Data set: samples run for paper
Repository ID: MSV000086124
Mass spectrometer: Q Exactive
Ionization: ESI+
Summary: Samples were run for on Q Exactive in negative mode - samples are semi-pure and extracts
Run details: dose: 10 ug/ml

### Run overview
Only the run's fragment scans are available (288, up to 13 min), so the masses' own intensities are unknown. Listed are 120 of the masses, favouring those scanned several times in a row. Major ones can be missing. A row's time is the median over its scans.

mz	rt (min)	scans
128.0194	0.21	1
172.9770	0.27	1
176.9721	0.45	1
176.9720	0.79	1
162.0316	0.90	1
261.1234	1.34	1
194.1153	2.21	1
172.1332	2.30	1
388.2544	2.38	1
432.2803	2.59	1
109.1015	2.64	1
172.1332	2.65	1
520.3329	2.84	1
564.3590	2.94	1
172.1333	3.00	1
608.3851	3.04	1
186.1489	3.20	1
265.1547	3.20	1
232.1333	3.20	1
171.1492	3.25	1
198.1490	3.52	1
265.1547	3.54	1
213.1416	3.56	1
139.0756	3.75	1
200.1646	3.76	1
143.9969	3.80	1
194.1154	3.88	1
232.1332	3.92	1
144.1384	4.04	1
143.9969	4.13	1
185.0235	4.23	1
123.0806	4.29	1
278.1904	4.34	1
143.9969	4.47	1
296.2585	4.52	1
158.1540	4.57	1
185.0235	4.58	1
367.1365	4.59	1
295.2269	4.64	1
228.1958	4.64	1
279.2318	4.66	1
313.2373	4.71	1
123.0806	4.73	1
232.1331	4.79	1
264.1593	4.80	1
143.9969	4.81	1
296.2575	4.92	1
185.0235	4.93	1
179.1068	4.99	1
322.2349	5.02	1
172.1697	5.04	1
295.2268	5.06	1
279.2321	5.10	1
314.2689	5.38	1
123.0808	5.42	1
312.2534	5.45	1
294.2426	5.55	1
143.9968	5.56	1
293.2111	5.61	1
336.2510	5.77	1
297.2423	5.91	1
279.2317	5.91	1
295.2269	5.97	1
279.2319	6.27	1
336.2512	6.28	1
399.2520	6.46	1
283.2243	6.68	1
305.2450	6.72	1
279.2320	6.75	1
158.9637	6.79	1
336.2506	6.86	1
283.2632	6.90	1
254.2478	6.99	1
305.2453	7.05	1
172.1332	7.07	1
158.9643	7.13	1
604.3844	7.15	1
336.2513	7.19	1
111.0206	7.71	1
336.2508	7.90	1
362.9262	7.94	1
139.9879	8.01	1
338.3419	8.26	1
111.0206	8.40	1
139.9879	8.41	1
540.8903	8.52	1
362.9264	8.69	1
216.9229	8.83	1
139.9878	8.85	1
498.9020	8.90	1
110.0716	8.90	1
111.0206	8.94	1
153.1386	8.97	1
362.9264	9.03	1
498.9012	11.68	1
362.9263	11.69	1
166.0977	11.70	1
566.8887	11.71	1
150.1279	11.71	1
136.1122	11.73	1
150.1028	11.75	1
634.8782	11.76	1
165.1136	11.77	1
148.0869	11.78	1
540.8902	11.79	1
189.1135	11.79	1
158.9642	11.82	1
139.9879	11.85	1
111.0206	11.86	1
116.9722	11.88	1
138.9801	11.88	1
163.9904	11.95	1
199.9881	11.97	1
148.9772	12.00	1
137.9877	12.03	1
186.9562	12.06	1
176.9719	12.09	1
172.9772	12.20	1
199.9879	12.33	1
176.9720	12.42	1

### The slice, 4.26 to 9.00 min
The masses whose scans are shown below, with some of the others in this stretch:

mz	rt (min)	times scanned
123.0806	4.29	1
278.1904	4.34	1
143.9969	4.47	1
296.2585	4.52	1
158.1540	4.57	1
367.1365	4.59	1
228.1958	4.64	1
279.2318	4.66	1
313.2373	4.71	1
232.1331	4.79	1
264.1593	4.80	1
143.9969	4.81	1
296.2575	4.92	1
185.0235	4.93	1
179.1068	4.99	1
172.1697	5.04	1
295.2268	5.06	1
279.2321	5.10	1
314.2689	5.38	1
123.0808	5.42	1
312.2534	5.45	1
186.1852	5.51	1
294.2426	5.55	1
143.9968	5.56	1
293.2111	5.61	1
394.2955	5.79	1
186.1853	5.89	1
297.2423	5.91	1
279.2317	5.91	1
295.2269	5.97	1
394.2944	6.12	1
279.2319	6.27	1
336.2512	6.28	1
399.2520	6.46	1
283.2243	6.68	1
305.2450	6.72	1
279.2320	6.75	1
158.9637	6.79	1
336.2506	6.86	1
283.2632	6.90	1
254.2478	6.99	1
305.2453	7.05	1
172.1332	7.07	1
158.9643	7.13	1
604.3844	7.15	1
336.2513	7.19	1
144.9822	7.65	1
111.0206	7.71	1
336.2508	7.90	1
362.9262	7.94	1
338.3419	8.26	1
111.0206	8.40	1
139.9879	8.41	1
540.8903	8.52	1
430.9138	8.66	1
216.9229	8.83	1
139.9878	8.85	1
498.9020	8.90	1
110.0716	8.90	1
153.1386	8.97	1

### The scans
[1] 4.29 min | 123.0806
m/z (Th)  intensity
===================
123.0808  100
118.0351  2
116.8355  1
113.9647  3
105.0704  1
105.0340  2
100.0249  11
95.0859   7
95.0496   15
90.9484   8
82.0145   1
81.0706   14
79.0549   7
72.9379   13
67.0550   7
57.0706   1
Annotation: C8H11O+; most likely C8H10O as [M+H]+. No structure assigned.
Ranked candidates for C8H10O [M+H]+:
0.13 4-Ethylphenol, CCc1ccc(O)cc1
0.07 1-Phenylethanol, CC(O)c1ccccc1
0.04 2-Ethylphenol, CCc1ccccc1O
0.03 2-Methylbenzyl alcohol, Cc1ccccc1CO
0.73 none of these
Peaks:
57.0706 C4H9+ (loss of C4H2O)
67.0550 C5H7+ (loss of C3H4O)
79.0549 C6H7+ (loss of C2H4O)
81.0706 C6H9+ (loss of C2H2O)
95.0496 C6H7O+ (loss of C2H4)
95.0859 C7H11+ (loss of CO)
105.0704 C8H9+ (loss of H2O)
123.0808 precursor

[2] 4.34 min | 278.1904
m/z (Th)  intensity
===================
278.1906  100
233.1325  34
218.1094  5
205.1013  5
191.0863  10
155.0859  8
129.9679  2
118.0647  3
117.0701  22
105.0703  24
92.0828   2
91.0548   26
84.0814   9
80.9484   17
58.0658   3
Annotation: Putatively Amitriptyline (C20H23N, [M+H]+): CN(C)CCC=C1c2ccccc2CCc2ccccc21.
Peaks:
58.0658 C3H8N+ dimethyliminium
84.0814 C5H10N+
91.0548 C7H7+ benzyl/tropylium
105.0703 C8H9+
117.0701 C9H9+
155.0859 C12H11+
191.0863 C15H11+ (loss of C5H13N)
205.1013 C16H13+ (*C=C1c2ccccc2CCc2ccccc21)
218.1094 C17H14+•
233.1325 C18H17+ (loss of C2H7N)
278.1906 precursor

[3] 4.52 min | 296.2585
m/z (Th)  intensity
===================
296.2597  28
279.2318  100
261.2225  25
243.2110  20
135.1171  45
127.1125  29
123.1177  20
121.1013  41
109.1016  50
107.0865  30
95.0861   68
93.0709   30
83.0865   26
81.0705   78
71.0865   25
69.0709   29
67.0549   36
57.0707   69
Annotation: Ion formula C18H34NO2+; adduct and structure open.
Peaks:
57.0707 C4H9+
67.0549 C5H7+
69.0709 C5H9+
71.0865 C5H11+
81.0705 C6H9+
83.0865 C6H11+
93.0709 C7H9+
95.0861 C7H11+
107.0865 C8H11+
109.1016 C8H13+
121.1013 C9H13+
123.1177 C9H15+
127.1125 C8H15O+
135.1171 C10H15+
243.2110 C18H27+ (loss of 2 H2O + NH3)
261.2225 C18H29O+ (loss of H2O + NH3)
279.2318 C18H31O2+ (loss of NH3)
296.2597 precursor

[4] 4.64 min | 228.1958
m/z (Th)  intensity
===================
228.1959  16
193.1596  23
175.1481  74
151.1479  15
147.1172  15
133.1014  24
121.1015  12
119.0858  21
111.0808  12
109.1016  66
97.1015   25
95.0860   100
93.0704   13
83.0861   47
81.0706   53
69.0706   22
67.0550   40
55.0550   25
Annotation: Ion formula C13H26NO2+; adduct and structure open. Class: Fatty Acyls.
Peaks:
55.0550 C4H7+
67.0550 C5H7+
69.0706 C5H9+
81.0706 C6H9+
83.0861 C6H11+
93.0704 C7H9+
95.0860 C7H11+
97.1015 C7H13+
109.1016 C8H13+
111.0808 C7H11O+
119.0858 C9H11+
121.1015 C9H13+
133.1014 C10H13+
147.1172 C11H15+
151.1479 C11H19+ (loss of C2H7NO2)
175.1481 C13H19+ (loss of 2 H2O + NH3)
193.1596 C13H21O+ (loss of H2O + NH3)
228.1959 precursor

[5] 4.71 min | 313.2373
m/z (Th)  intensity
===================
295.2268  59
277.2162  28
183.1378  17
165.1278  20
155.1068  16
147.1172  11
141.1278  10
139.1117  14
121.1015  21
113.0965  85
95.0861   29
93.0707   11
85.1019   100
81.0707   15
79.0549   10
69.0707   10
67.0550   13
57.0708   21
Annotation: Ion formula C18H33O4+; adduct and structure open.
Ranked candidates for C18H32O4 [M+H]+:
0.13 10,12-dioxooctadecanoic acid, CCCCCCC(=O)CC(=O)CCCCCCCCC(=O)O
0.87 none of these
Peaks:
57.0708 C4H9+
67.0550 C5H7+
69.0707 C5H9+
79.0549 C6H7+
81.0707 C6H9+
85.1019 C6H13+
93.0707 C7H9+
95.0861 C7H11+
113.0965 C7H13O+
121.1015 C9H13+
139.1117 C9H15O+
141.1278 C9H17O+
147.1172 C11H15+
155.1068 C9H15O2+
165.1278 C11H17O+
183.1378 C11H19O2+
277.2162 C18H29O2+ (loss of 2 H2O)
295.2268 C18H31O3+ (loss of H2O)

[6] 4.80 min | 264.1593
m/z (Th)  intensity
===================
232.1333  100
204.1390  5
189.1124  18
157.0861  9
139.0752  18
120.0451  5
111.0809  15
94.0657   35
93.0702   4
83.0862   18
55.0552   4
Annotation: Ion formula C15H22NO3+; adduct and structure open. Class: Benzene and substituted derivatives.
Peaks:
55.0552 C4H7+
83.0862 C6H11+
94.0657 C6H8N+
111.0809 C7H11O+
120.0451 C7H6NO+
139.0752 C8H11O2+
157.0861 C8H13O3+
204.1390 C13H18NO+ (loss of C2H4O2)
232.1333 C14H18NO2+ (loss of CH4O)

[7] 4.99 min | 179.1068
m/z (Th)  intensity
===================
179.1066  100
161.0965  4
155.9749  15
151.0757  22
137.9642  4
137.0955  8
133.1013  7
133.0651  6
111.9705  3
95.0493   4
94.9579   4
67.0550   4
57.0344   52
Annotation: Ion formula C11H15O2+; adduct and structure open.
Peaks:
57.0344 C3H5O+
67.0550 C5H7+
95.0493 C6H7O+ (loss of C5H8O)
133.0651 C9H9O+ (loss of C2H6O)
133.1013 C10H13+ (loss of CH2O2)
151.0757 C9H11O2+ (loss of C2H4)
161.0965 C11H13O+ (loss of H2O)
179.1066 precursor

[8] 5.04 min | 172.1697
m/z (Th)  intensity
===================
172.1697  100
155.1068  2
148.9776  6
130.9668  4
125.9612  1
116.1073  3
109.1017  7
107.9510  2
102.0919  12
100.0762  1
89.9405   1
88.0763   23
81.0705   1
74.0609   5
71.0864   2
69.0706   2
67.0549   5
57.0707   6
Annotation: C10H22NO+; most likely C10H21NO as [M+H]+. No structure assigned.
Ranked candidates for C10H21NO [M+H]+:
0.19 Decanamide, CCCCCCCCCC(N)=O
0.08 N,N-Dimethyloctanamide, CCCCCCCC(=O)N(C)C
0.73 none of these
Peaks:
57.0707 C4H9+
67.0549 C5H7+
69.0706 C5H9+
71.0864 C5H11+
74.0609 C3H8NO+ (loss of C7H14)
81.0705 C6H9+
88.0763 C4H10NO+ (loss of C6H12)
100.0762 C5H10NO+ (loss of C5H12)
102.0919 C5H12NO+ (loss of C5H10)
109.1017 C8H13+
116.1073 C6H14NO+ (loss of C4H8)
172.1697 precursor

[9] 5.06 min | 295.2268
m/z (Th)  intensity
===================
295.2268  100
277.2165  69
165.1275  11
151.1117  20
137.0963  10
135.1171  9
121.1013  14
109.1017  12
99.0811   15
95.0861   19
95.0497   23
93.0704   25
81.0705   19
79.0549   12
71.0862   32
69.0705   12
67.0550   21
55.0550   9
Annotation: C18H31O3+; most likely C18H30O3 as [M+H]+. No structure assigned.
Peaks:
55.0550 C4H7+
67.0550 C5H7+
69.0705 C5H9+
71.0862 C5H11+
79.0549 C6H7+
81.0705 C6H9+
93.0704 C7H9+
95.0497 C6H7O+
95.0861 C7H11+
99.0811 C6H11O+
109.1017 C8H13+
121.1013 C9H13+
135.1171 C10H15+
137.0963 C9H13O+
151.1117 C10H15O+
165.1275 C11H17O+
277.2165 C18H29O2+ (loss of H2O)
295.2268 precursor

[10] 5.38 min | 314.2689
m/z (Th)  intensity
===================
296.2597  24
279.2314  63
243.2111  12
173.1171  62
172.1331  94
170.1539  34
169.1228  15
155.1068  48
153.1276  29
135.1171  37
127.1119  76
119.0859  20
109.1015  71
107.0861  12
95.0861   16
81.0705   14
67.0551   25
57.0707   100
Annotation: Ion formula C18H36NO3+; adduct and structure open. Class: Fatty Acyls.
Peaks:
57.0707 C4H9+
67.0551 C5H7+
81.0705 C6H9+
95.0861 C7H11+
107.0861 C8H11+
109.1015 C8H13+
119.0859 C9H11+
127.1119 C8H15O+
135.1171 C10H15+
153.1276 C10H17O+
155.1068 C9H15O2+
169.1228 C10H17O2+
170.1539 C10H20NO+
172.1331 C9H18NO2+
173.1171 C9H17O3+
243.2111 C18H27+
296.2597 C18H34NO2+ (loss of H2O)

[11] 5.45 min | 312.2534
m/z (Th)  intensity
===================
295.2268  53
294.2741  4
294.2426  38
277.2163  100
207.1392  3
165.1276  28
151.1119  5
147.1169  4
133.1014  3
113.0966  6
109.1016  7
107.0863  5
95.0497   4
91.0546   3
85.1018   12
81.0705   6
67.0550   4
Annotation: Ion formula C18H34NO3+; adduct and structure open.
Peaks:
81.0705 C6H9+
85.1018 C6H13+
95.0497 C6H7O+
107.0863 C8H11+
109.1016 C8H13+
113.0966 C7H13O+
147.1169 C11H15+
151.1119 C10H15O+
165.1276 C11H17O+
277.2163 C18H29O2+ (loss of H2O + NH3)
294.2426 C18H32NO2+ (loss of H2O)
295.2268 C18H31O3+ (loss of NH3)

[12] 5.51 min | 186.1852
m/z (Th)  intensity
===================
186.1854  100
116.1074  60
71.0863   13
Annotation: C11H24NO+; most likely C11H23NO as [M+H]+. No structure assigned.
Peaks:
71.0863 C5H11+
116.1074 C6H14NO+ (loss of C5H10)
186.1854 precursor

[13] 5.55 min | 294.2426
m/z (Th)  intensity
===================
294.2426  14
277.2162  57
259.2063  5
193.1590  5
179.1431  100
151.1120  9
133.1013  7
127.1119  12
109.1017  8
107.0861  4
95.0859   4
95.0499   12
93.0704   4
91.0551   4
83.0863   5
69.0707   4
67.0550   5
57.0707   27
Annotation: Ion formula C18H32NO2+; adduct and structure open.
Peaks:
57.0707 C4H9+
67.0550 C5H7+
83.0863 C6H11+
91.0551 C7H7+
95.0499 C6H7O+
95.0859 C7H11+
109.1017 C8H13+
127.1119 C8H15O+
133.1013 C10H13+
151.1120 C10H15O+
179.1431 C12H19O+
193.1590 C13H21O+
259.2063 C18H27O+ (loss of H2O + NH3)
277.2162 C18H29O2+ (loss of NH3)
294.2426 precursor

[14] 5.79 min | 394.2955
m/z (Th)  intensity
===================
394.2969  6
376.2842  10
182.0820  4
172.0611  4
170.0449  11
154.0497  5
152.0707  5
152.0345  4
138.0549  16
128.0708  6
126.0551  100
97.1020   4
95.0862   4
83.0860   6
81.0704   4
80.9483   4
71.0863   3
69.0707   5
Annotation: Ion formula C23H40NO4+; adduct and structure open.
Peaks:
69.0707 C5H9+
83.0860 C6H11+
126.0551 C6H8NO2+
128.0708 C6H10NO2+
138.0549 C7H8NO2+
152.0345 C7H6NO3+
152.0707 C8H10NO2+
154.0497 C7H8NO3+
170.0449 C7H8NO4+
376.2842 C23H38NO3+ (loss of H2O)
394.2969 precursor

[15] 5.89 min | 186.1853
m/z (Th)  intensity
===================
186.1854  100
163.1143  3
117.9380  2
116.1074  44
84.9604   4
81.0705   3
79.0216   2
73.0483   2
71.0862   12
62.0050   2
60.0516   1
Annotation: C11H24NO+; most likely C11H23NO as [M+H]+. No structure assigned.
Ranked candidates for C11H23NO [M+H]+:
0.12 CCC(C)CNC(=O)C(C)C(C)C (in silico)
0.08 N-[(2S)-2-methylbutyl]hexanamide, CCCCCC(=O)NCC(C)CC
0.08 3-methyl-N-(2-methylbutyl)pentanamide, CCC(C)CNC(=O)CC(C)CC
0.07 N-pentylhexanamide, CCCCCNC(=O)CCCCC
0.65 none of these
Peaks:
71.0862 C5H11+
81.0705 C6H9+
116.1074 C6H14NO+ (loss of C5H10)
186.1854 precursor

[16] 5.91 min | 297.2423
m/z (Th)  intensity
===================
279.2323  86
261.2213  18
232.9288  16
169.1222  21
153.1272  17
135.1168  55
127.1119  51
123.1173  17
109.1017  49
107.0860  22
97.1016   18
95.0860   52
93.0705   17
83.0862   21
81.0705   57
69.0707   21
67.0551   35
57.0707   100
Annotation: Ion formula C18H33O3+; adduct and structure open.
Peaks:
57.0707 C4H9+
67.0551 C5H7+
69.0707 C5H9+
81.0705 C6H9+
83.0862 C6H11+
93.0705 C7H9+
95.0860 C7H11+
97.1016 C7H13+
107.0860 C8H11+
109.1017 C8H13+
123.1173 C9H15+
127.1119 C8H15O+
135.1168 C10H15+
153.1272 C10H17O+
169.1222 C10H17O2+
261.2213 C18H29O+ (loss of 2 H2O)
279.2323 C18H31O2+ (loss of H2O)

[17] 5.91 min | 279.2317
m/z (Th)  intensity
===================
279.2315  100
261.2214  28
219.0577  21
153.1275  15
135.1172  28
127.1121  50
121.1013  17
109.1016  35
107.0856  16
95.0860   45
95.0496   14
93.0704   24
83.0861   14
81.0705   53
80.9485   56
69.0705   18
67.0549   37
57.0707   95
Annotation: Ion formula C18H31O2+; adduct and structure open.
Peaks:
57.0707 C4H9+
67.0549 C5H7+
69.0705 C5H9+
81.0705 C6H9+
83.0861 C6H11+
93.0704 C7H9+
95.0496 C6H7O+
95.0860 C7H11+
107.0856 C8H11+
109.1016 C8H13+
121.1013 C9H13+
127.1121 C8H15O+
135.1172 C10H15+
153.1275 C10H17O+
261.2214 C18H29O+ (loss of H2O)
279.2315 precursor

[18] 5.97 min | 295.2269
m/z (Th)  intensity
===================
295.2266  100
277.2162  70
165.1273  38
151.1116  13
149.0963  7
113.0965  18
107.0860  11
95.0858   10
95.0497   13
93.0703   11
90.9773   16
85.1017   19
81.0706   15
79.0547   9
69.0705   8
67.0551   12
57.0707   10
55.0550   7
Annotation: Ion formula C18H31O3+; adduct and structure open.
Ranked candidates for C18H30O3 [M+H]+:
0.23 8-(5-hexylfuran-2-yl)octanoic acid, CCCCCCc1ccc(CCCCCCCC(=O)O)o1
0.77 none of these
Peaks:
55.0550 C4H7+
57.0707 C4H9+
67.0551 C5H7+
69.0705 C5H9+
79.0547 C6H7+
81.0706 C6H9+
85.1017 C6H13+
93.0703 C7H9+
95.0497 C6H7O+
95.0858 C7H11+
107.0860 C8H11+
113.0965 C7H13O+
149.0963 C10H13O+
151.1116 C10H15O+
165.1273 C11H17O+
277.2162 C18H29O2+ (loss of H2O)
295.2266 precursor

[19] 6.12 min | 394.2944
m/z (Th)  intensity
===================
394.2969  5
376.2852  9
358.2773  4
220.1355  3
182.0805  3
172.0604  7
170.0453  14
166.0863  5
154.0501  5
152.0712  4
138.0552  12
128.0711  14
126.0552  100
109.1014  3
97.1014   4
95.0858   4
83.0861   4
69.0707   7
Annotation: Ion formula C23H40NO4+; adduct and structure open.
Peaks:
69.0707 C5H9+
95.0858 C7H11+
126.0552 C6H8NO2+
128.0711 C6H10NO2+
138.0552 C7H8NO2+
152.0712 C8H10NO2+
154.0501 C7H8NO3+
166.0863 C9H12NO2+
170.0453 C7H8NO4+
172.0604 C7H10NO4+
376.2852 C23H38NO3+ (loss of H2O)
394.2969 precursor

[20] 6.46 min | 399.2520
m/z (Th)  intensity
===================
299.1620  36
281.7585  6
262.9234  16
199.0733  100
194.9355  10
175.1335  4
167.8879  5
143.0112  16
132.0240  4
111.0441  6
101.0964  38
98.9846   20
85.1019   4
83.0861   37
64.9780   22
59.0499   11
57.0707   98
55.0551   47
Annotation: [M+H]+ of C18H39O7P: Tri(butoxyethyl)phosphate, CCCCOCCOP(=O)(OCCOCCCC)OCCOCCCC. Class: Organic phosphoric acids and derivatives.
Ranked candidates for C18H39O7P [M+H]+:
0.95 Tri(butoxyethyl)phosphate, CCCCOCCOP(=O)(OCCOCCCC)OCCOCCCC
0.05 none of these
Peaks:
55.0551 C4H7+
57.0707 C4H9+ (*CCCC)
59.0499 C3H7O+
83.0861 C6H11+
85.1019 C6H13+
98.9846 H4O4P+
101.0964 C6H13O+ (*CCOCCCC)
111.0441 C6H7O2+
143.0112 C2H8O5P+
175.1335 C9H19O3+
199.0733 C6H16O5P+
299.1620 C12H28O6P+ (*OP(=O)(OCCOCCCC)OCCOCCCC)

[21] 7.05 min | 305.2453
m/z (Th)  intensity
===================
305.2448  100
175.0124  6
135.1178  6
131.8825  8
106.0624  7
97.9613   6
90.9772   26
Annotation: Ion formula C18H34NaO2+; adduct and structure open. Another ion of the same compound would help confirm this.

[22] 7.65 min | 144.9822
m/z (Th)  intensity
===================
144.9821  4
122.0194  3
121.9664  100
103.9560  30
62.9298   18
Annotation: Likely inorganic or metal-containing ion.

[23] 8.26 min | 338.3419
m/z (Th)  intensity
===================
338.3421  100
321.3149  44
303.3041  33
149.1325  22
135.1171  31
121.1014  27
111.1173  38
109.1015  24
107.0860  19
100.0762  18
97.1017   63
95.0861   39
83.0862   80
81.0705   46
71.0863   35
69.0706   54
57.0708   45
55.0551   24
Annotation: C22H43NO, seen as [M+H]+: FA 22:1 amide.
Peaks:
55.0551 C4H7+
57.0708 C4H9+
69.0706 C5H9+
71.0863 C5H11+
81.0705 C6H9+
83.0862 C6H11+
95.0861 C7H11+
97.1017 C7H13+
100.0762 C5H10NO+
107.0860 C8H11+
109.1015 C8H13+
111.1173 C8H15+
121.1014 C9H13+
135.1171 C10H15+
149.1325 C11H17+
321.3149 C22H41O+ (loss of NH3)
338.3421 precursor

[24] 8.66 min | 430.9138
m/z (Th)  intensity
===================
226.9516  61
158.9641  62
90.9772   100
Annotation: Likely salt cluster ion.

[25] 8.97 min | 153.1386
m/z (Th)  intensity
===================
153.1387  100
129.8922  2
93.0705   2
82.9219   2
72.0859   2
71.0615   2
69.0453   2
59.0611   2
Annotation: Ion formula C9H17N2+; adduct and structure open.
Peaks:
59.0611 C2H7N2+ (loss of C7H10)
69.0453 C3H5N2+ (loss of C6H12)
71.0615 C3H7N2+ (loss of C6H10)
93.0705 C7H9+ (loss of C2H8N2)
153.1387 precursor

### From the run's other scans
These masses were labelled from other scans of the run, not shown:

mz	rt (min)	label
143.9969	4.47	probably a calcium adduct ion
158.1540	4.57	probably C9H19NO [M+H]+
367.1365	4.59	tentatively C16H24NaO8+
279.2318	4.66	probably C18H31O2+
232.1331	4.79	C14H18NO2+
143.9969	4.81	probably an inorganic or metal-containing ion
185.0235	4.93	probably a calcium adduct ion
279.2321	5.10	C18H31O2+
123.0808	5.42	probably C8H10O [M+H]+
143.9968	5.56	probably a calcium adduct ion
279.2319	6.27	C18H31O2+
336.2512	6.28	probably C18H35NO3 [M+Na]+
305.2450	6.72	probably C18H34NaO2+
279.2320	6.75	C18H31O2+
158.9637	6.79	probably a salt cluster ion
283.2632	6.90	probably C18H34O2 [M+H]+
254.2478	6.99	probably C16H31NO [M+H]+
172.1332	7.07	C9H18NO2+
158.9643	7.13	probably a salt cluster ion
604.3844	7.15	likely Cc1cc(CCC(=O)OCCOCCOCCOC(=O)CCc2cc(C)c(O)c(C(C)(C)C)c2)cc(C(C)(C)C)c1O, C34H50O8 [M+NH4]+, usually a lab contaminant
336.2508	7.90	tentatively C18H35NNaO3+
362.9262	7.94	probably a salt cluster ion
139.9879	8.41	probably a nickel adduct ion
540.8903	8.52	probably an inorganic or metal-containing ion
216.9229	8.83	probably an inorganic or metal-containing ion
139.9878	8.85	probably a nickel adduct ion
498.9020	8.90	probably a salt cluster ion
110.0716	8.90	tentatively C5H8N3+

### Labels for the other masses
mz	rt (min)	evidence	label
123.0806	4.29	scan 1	probably C8H10O [M+H]+
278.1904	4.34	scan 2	putatively Amitriptyline, C20H23N [M+H]+
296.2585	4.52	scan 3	C18H34NO2+
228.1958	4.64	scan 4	C13H26NO2+
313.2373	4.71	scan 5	C18H33O4+
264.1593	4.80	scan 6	C15H22NO3+
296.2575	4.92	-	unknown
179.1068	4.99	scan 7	C11H15O2+
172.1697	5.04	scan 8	probably C10H21NO [M+H]+
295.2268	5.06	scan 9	probably C18H30O3 [M+H]+
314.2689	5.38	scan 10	C18H36NO3+
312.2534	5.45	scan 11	C18H34NO3+
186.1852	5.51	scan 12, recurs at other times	probably C11H23NO [M+H]+ (perhaps background, or a peak's tail)
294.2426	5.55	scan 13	C18H32NO2+
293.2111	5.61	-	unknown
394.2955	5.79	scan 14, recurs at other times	C23H40NO4+ (perhaps background, or a peak's tail)
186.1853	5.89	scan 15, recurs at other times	probably C11H23NO [M+H]+ (perhaps background, or a peak's tail)
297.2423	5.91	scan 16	C18H33O3+
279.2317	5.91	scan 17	C18H31O2+
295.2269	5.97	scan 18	C18H31O3+
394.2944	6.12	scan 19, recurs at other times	C23H40NO4+ (perhaps background, or a peak's tail)
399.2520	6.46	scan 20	Tri(butoxyethyl)phosphate, C18H39O7P [M+H]+, usually a lab contaminant
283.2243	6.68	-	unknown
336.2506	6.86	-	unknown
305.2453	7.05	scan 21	probably C18H34NaO2+
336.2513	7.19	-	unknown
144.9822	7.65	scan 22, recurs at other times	probably an inorganic or metal-containing ion (perhaps background, or a peak's tail)
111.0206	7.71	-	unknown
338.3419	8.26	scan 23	putatively FA 22:1 amide, C22H43NO [M+H]+, usually a lab contaminant
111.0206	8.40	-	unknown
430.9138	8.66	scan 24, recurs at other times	probably a salt cluster ion (perhaps background, or a peak's tail)
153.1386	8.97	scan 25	C9H17N2+